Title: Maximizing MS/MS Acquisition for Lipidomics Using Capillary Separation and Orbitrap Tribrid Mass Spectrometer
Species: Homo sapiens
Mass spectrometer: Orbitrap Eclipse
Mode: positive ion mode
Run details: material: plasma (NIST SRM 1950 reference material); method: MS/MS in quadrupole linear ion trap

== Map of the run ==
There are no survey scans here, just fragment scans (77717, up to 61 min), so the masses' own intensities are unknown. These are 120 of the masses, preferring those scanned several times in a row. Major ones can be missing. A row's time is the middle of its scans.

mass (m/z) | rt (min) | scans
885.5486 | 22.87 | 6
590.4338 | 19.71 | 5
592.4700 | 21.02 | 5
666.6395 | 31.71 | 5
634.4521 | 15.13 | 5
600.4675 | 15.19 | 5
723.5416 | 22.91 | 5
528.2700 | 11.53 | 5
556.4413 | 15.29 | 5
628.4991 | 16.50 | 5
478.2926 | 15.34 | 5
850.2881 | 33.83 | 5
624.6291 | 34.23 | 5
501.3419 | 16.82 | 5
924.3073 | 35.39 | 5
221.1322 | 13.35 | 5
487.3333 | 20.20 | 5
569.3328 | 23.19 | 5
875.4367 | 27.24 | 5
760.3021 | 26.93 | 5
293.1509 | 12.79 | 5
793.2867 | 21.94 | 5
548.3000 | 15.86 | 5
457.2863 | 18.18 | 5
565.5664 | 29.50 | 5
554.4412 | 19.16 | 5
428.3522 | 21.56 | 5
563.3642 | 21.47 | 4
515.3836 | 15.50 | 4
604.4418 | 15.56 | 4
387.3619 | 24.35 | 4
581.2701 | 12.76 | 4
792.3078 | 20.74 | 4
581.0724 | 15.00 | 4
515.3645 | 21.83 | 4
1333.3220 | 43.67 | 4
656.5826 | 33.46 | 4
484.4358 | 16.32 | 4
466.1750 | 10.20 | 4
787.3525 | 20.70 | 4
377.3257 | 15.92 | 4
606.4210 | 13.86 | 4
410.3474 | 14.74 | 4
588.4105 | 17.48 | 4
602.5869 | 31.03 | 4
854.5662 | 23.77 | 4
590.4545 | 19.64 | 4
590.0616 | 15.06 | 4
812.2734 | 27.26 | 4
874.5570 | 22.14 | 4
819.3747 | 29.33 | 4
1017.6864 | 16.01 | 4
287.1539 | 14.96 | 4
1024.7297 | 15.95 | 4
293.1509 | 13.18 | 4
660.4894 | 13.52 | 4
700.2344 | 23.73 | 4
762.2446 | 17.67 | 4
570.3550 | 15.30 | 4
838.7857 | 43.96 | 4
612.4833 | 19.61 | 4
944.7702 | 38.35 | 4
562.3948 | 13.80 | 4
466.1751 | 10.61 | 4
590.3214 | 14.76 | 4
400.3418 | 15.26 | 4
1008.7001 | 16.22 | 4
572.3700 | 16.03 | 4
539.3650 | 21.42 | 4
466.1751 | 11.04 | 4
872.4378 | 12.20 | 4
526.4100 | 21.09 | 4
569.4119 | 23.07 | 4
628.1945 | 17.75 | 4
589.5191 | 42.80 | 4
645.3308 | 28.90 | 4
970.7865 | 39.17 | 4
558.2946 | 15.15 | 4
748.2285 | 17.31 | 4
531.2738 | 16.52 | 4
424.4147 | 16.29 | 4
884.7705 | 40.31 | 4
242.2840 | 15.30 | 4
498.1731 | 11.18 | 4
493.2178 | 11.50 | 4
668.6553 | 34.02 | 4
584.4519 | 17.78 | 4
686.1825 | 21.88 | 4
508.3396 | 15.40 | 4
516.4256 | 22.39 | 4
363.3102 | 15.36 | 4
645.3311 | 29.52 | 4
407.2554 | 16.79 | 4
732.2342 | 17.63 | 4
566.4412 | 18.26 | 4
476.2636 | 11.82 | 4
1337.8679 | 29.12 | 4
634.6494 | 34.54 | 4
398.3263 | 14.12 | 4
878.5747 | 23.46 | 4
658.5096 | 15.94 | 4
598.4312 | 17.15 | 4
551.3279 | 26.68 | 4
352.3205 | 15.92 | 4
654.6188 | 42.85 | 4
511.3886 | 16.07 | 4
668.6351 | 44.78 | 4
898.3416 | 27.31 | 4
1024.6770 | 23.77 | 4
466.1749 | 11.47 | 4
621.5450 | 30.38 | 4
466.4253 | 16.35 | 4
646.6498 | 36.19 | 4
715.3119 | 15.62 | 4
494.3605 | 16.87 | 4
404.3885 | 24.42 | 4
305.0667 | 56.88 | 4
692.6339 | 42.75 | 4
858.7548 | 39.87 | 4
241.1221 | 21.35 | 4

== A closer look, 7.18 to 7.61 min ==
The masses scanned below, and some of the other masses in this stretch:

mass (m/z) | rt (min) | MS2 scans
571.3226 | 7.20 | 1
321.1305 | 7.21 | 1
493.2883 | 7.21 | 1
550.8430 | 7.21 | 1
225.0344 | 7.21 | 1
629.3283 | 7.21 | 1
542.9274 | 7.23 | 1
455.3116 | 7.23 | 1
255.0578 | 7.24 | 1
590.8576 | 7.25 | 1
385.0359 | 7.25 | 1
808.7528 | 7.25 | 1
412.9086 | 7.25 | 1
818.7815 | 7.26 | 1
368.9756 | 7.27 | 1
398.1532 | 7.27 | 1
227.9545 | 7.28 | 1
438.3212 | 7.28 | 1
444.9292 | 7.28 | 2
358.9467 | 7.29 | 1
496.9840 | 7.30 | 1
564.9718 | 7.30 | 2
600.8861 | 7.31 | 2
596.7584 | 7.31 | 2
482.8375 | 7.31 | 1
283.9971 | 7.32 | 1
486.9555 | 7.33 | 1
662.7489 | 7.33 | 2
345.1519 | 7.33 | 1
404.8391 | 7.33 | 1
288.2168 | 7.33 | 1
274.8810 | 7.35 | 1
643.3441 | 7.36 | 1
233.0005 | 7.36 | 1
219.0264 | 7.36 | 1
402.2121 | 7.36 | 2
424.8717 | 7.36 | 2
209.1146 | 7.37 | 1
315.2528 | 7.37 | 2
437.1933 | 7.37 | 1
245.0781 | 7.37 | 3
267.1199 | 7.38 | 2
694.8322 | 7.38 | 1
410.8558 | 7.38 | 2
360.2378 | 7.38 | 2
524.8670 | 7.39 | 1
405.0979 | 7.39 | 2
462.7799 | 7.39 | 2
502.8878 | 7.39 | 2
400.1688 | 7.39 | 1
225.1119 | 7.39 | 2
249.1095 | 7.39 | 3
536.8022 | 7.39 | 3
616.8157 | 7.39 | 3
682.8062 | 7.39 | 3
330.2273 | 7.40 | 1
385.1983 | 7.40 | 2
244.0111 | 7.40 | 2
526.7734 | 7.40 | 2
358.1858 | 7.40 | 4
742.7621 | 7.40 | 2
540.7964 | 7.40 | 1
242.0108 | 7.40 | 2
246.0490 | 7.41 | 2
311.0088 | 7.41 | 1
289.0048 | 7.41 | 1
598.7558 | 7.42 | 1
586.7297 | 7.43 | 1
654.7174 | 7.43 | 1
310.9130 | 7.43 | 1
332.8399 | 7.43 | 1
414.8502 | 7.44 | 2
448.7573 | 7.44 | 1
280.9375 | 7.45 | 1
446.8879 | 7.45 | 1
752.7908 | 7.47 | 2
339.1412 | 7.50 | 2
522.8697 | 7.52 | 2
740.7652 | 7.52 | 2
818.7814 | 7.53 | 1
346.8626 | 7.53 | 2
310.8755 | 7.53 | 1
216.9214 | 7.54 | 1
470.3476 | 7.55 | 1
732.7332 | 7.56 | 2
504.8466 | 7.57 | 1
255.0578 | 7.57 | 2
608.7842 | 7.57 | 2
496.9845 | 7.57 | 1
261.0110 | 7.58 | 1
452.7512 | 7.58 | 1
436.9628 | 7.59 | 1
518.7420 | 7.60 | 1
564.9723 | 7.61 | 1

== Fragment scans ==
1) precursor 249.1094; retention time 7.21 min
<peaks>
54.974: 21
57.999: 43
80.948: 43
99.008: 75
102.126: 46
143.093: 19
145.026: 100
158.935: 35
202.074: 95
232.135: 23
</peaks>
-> Tentative composition C12H18NaO4+. Much of the strong signal is not assigned to this ion.

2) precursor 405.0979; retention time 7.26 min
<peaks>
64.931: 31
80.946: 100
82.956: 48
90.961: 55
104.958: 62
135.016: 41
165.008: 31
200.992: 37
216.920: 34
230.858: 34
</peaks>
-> Unknown.

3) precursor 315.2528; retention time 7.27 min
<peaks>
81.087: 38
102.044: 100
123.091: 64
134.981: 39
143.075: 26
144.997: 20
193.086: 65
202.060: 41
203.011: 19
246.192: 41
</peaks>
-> No confident match or formula.

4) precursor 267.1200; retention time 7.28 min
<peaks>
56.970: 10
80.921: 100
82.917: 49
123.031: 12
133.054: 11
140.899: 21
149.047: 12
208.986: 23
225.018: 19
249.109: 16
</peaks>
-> Neutral losses: H2O to 249.109.

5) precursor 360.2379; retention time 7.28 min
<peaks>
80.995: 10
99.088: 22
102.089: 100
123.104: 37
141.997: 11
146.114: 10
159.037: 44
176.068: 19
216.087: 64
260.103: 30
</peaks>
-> No annotation.

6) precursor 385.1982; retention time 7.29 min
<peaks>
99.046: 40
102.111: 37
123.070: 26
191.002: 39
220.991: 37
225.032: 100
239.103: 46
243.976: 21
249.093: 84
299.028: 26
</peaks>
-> Tentative composition C21H30NaO5+. Much of the strong signal is not assigned to this ion.

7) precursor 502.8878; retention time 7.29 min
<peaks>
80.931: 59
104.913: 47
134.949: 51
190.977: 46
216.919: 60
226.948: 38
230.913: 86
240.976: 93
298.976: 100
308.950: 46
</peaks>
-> Likely inorganic or metal-containing ion. (p = 0.65)

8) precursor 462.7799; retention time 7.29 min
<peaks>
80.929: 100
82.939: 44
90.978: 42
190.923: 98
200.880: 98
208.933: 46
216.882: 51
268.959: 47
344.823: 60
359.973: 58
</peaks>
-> Likely inorganic or metal-containing ion. (p = 0.65)

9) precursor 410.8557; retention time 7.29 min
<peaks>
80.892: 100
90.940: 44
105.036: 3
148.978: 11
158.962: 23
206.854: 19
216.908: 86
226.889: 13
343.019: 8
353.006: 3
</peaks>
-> Likely inorganic or metal-containing ion. (p = 0.65)

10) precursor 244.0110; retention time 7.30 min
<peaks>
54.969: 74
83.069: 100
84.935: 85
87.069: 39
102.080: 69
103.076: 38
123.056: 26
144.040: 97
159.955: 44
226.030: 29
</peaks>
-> Unknown.

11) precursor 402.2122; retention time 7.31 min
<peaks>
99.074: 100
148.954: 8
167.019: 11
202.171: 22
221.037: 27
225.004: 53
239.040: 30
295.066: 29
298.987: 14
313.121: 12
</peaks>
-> Likely siloxane background ion. A better scan would help confirm this. (p = 0.93)

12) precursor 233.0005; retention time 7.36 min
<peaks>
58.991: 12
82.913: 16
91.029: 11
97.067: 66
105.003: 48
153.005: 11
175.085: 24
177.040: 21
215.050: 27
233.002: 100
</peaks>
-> No annotation.

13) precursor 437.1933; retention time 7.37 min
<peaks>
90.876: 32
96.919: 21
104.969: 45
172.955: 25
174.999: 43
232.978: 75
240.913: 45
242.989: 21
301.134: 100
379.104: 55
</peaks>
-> Tentative composition C24H30NaO6+.

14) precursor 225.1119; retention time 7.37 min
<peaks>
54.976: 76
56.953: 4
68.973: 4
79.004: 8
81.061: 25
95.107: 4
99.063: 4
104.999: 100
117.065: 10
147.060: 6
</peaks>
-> Ion formula C12H17O4+; adduct and structure open. A better scan would help confirm this. Much of the strong signal is not assigned to this ion.

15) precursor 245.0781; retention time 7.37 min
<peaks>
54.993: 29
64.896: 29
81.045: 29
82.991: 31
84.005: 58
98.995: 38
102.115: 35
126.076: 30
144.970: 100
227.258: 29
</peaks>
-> No annotation.

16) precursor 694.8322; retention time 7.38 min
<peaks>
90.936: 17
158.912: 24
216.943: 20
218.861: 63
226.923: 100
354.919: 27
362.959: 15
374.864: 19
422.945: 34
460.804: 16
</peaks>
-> Likely inorganic or metal-containing ion. (p = 0.65)

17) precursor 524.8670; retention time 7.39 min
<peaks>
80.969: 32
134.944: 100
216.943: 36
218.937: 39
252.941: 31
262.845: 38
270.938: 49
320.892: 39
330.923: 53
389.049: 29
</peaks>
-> Likely inorganic or metal-containing ion. (p = 0.65)

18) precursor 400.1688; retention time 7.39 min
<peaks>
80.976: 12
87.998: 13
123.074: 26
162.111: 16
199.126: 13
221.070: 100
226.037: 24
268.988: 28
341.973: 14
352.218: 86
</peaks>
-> Assigned ions: 221.070 C14H9N2O+, 199.126 C10H19N2S+. Tentative composition C21H26N3O3S+.

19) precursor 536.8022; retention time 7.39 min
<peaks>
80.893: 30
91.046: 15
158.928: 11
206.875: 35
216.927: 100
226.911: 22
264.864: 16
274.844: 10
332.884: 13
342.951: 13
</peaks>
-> Likely inorganic or metal-containing ion. (p = 0.65)

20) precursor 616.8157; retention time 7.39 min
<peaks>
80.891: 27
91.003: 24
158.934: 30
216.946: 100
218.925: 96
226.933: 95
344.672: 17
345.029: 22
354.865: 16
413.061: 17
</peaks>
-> Likely inorganic or metal-containing ion. A better scan would help confirm this. (p = 0.78)

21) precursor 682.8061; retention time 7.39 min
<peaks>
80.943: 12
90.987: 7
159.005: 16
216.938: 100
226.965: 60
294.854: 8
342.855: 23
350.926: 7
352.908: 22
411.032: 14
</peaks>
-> Likely inorganic or metal-containing ion. (p = 0.65)

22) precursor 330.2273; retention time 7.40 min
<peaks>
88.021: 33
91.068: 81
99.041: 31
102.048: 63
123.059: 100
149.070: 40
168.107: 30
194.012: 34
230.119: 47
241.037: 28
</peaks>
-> Tentative composition C17H32NO5+. A better scan would help confirm this. Much of the strong signal is not assigned to this ion.

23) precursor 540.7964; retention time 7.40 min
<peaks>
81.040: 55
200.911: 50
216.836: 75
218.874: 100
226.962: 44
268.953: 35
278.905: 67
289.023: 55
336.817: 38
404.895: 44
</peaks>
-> Likely inorganic or metal-containing ion. (p = 0.65)

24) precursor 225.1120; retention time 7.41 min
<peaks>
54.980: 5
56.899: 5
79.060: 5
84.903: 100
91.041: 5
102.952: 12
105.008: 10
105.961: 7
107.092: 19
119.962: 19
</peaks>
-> Ion formula C12H17O4+; adduct and structure open. A better scan would help confirm this. Much of the strong signal is not assigned to this ion.

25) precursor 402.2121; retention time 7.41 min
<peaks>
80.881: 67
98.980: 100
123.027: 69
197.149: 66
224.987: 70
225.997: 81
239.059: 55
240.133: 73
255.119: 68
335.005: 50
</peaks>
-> Likely siloxane background ion. A better scan would help confirm this. (p = 0.93)

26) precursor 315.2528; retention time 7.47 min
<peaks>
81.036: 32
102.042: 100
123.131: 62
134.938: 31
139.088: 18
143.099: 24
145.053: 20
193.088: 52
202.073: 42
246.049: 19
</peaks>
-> Tentative composition C18H35O4+. Much of the strong signal is not assigned to this ion.

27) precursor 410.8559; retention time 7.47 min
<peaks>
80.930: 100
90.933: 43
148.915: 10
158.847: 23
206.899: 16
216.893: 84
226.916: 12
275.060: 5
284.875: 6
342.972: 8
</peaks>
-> Likely inorganic or metal-containing ion. (p = 0.65)

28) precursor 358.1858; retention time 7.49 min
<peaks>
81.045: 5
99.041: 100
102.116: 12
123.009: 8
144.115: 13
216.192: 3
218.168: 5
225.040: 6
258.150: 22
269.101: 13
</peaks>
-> Ion formula C17H28NO7+; adduct and structure open. A better scan would help confirm this. Much of the strong signal is not assigned to this ion.

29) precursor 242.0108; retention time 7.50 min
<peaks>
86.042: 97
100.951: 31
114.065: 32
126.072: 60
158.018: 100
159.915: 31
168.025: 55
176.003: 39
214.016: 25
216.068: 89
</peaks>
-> Neutral losses: CO to 214.016.

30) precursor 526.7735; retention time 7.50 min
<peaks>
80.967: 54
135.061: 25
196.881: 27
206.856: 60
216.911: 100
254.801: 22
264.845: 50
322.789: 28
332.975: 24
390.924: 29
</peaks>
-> Likely inorganic or metal-containing ion. (p = 0.65)

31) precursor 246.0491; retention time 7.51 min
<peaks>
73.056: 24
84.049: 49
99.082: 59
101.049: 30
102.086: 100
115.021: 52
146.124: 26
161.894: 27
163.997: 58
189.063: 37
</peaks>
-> No confident match or formula.

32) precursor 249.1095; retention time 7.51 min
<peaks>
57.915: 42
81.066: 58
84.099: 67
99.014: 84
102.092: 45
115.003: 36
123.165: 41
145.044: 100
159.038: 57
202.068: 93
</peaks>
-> Tentative composition C12H18NaO4+. Much of the strong signal is not assigned to this ion.

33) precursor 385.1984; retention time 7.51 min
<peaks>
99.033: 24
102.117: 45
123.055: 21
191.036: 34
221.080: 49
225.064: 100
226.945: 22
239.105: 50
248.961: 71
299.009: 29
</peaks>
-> Unknown.

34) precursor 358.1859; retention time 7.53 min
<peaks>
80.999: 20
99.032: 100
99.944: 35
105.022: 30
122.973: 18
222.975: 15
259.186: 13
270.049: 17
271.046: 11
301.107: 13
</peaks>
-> Ion formula C17H28NO7+; adduct and structure open. A better scan would help confirm this. Much of the strong signal is not assigned to this ion.

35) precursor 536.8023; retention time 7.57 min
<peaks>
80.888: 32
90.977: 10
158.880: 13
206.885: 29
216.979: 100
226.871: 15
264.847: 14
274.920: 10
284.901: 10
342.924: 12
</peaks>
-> Likely inorganic or metal-containing ion. (p = 0.65)

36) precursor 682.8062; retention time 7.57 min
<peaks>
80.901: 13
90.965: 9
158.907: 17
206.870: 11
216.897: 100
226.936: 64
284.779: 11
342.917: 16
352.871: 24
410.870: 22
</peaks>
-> Likely inorganic or metal-containing ion. (p = 0.65)

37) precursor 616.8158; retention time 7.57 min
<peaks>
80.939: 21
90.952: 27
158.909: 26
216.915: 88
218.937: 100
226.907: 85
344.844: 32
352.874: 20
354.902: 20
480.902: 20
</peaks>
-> Likely inorganic or metal-containing ion. (p = 0.65)

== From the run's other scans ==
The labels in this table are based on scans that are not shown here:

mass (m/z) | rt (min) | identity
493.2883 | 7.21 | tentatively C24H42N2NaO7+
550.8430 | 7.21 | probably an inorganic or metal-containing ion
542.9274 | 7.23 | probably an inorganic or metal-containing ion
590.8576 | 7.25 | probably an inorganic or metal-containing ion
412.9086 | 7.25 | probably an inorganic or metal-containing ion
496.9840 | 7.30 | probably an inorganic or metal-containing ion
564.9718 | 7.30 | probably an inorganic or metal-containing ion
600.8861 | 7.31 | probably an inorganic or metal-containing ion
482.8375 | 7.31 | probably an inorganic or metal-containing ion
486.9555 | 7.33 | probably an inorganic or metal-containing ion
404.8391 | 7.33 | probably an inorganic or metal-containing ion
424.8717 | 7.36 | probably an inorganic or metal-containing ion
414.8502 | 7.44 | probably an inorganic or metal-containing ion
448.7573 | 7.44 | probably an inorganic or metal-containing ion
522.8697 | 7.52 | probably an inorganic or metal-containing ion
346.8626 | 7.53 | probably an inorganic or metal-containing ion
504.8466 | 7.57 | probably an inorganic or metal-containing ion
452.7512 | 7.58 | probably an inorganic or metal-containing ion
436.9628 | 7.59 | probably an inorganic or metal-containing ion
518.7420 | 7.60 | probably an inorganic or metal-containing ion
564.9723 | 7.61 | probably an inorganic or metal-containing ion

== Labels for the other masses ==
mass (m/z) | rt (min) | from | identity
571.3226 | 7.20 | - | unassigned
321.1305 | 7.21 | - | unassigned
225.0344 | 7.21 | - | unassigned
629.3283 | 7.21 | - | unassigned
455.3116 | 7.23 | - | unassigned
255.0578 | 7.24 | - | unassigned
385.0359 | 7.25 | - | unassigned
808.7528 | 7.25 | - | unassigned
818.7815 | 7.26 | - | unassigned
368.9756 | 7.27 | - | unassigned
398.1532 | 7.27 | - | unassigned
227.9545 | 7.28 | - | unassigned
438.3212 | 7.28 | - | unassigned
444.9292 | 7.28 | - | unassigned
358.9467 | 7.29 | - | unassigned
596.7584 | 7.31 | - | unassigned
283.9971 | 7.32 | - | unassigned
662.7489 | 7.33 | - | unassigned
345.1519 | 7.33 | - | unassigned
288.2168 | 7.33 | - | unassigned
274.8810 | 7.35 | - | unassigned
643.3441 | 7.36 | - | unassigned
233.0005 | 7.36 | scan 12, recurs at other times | unassigned (perhaps background, or a peak's tail)
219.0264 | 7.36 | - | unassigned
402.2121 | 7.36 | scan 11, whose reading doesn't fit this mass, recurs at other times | unassigned (perhaps background, or a peak's tail)
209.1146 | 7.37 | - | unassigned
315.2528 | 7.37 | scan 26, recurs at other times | tentatively C18H35O4+ (the spectrum may be mixed) (perhaps background, or a peak's tail)
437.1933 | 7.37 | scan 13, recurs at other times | tentatively C24H30NaO6+ (perhaps background, or a peak's tail)
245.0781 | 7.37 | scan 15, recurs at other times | unassigned (perhaps background, or a peak's tail)
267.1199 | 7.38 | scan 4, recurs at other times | unassigned (perhaps background, or a peak's tail)
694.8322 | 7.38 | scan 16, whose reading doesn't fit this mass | unassigned
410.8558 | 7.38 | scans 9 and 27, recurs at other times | probably an inorganic or metal-containing ion (perhaps background, or a peak's tail)
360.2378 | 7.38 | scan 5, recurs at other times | unassigned (perhaps background, or a peak's tail)
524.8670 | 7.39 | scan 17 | probably an inorganic or metal-containing ion
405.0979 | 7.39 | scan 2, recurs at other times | unassigned (perhaps background, or a peak's tail)
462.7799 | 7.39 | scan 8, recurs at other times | probably an inorganic or metal-containing ion (perhaps background, or a peak's tail)
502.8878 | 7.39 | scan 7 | probably an inorganic or metal-containing ion
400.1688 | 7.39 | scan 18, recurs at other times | tentatively C21H26N3O3S+ (perhaps background, or a peak's tail)
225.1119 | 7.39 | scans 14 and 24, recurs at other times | probably C12H17O4+ (the spectrum may be mixed) (perhaps background, or a peak's tail)
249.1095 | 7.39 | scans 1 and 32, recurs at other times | tentatively C12H18NaO4+ (the spectrum may be mixed) (perhaps background, or a peak's tail)
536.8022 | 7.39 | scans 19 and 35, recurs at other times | probably an inorganic or metal-containing ion (perhaps background, or a peak's tail)
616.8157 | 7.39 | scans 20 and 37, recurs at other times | probably an inorganic or metal-containing ion (perhaps background, or a peak's tail)
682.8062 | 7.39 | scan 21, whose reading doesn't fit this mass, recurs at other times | unassigned (perhaps background, or a peak's tail)
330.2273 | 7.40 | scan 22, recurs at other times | tentatively C17H32NO5+ (the spectrum may be mixed) (perhaps background, or a peak's tail)
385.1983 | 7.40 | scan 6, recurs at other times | tentatively C21H30NaO5+ (the spectrum may be mixed) (perhaps background, or a peak's tail)
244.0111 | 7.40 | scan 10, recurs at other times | unassigned (perhaps background, or a peak's tail)
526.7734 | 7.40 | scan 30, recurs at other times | probably an inorganic or metal-containing ion (perhaps background, or a peak's tail)
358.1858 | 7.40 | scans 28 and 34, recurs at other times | probably C17H28NO7+ (the spectrum may be mixed) (perhaps background, or a peak's tail)
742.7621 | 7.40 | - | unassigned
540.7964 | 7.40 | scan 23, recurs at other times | probably an inorganic or metal-containing ion (perhaps background, or a peak's tail)
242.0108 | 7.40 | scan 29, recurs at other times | unassigned (perhaps background, or a peak's tail)
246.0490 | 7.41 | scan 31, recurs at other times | unassigned (perhaps background, or a peak's tail)
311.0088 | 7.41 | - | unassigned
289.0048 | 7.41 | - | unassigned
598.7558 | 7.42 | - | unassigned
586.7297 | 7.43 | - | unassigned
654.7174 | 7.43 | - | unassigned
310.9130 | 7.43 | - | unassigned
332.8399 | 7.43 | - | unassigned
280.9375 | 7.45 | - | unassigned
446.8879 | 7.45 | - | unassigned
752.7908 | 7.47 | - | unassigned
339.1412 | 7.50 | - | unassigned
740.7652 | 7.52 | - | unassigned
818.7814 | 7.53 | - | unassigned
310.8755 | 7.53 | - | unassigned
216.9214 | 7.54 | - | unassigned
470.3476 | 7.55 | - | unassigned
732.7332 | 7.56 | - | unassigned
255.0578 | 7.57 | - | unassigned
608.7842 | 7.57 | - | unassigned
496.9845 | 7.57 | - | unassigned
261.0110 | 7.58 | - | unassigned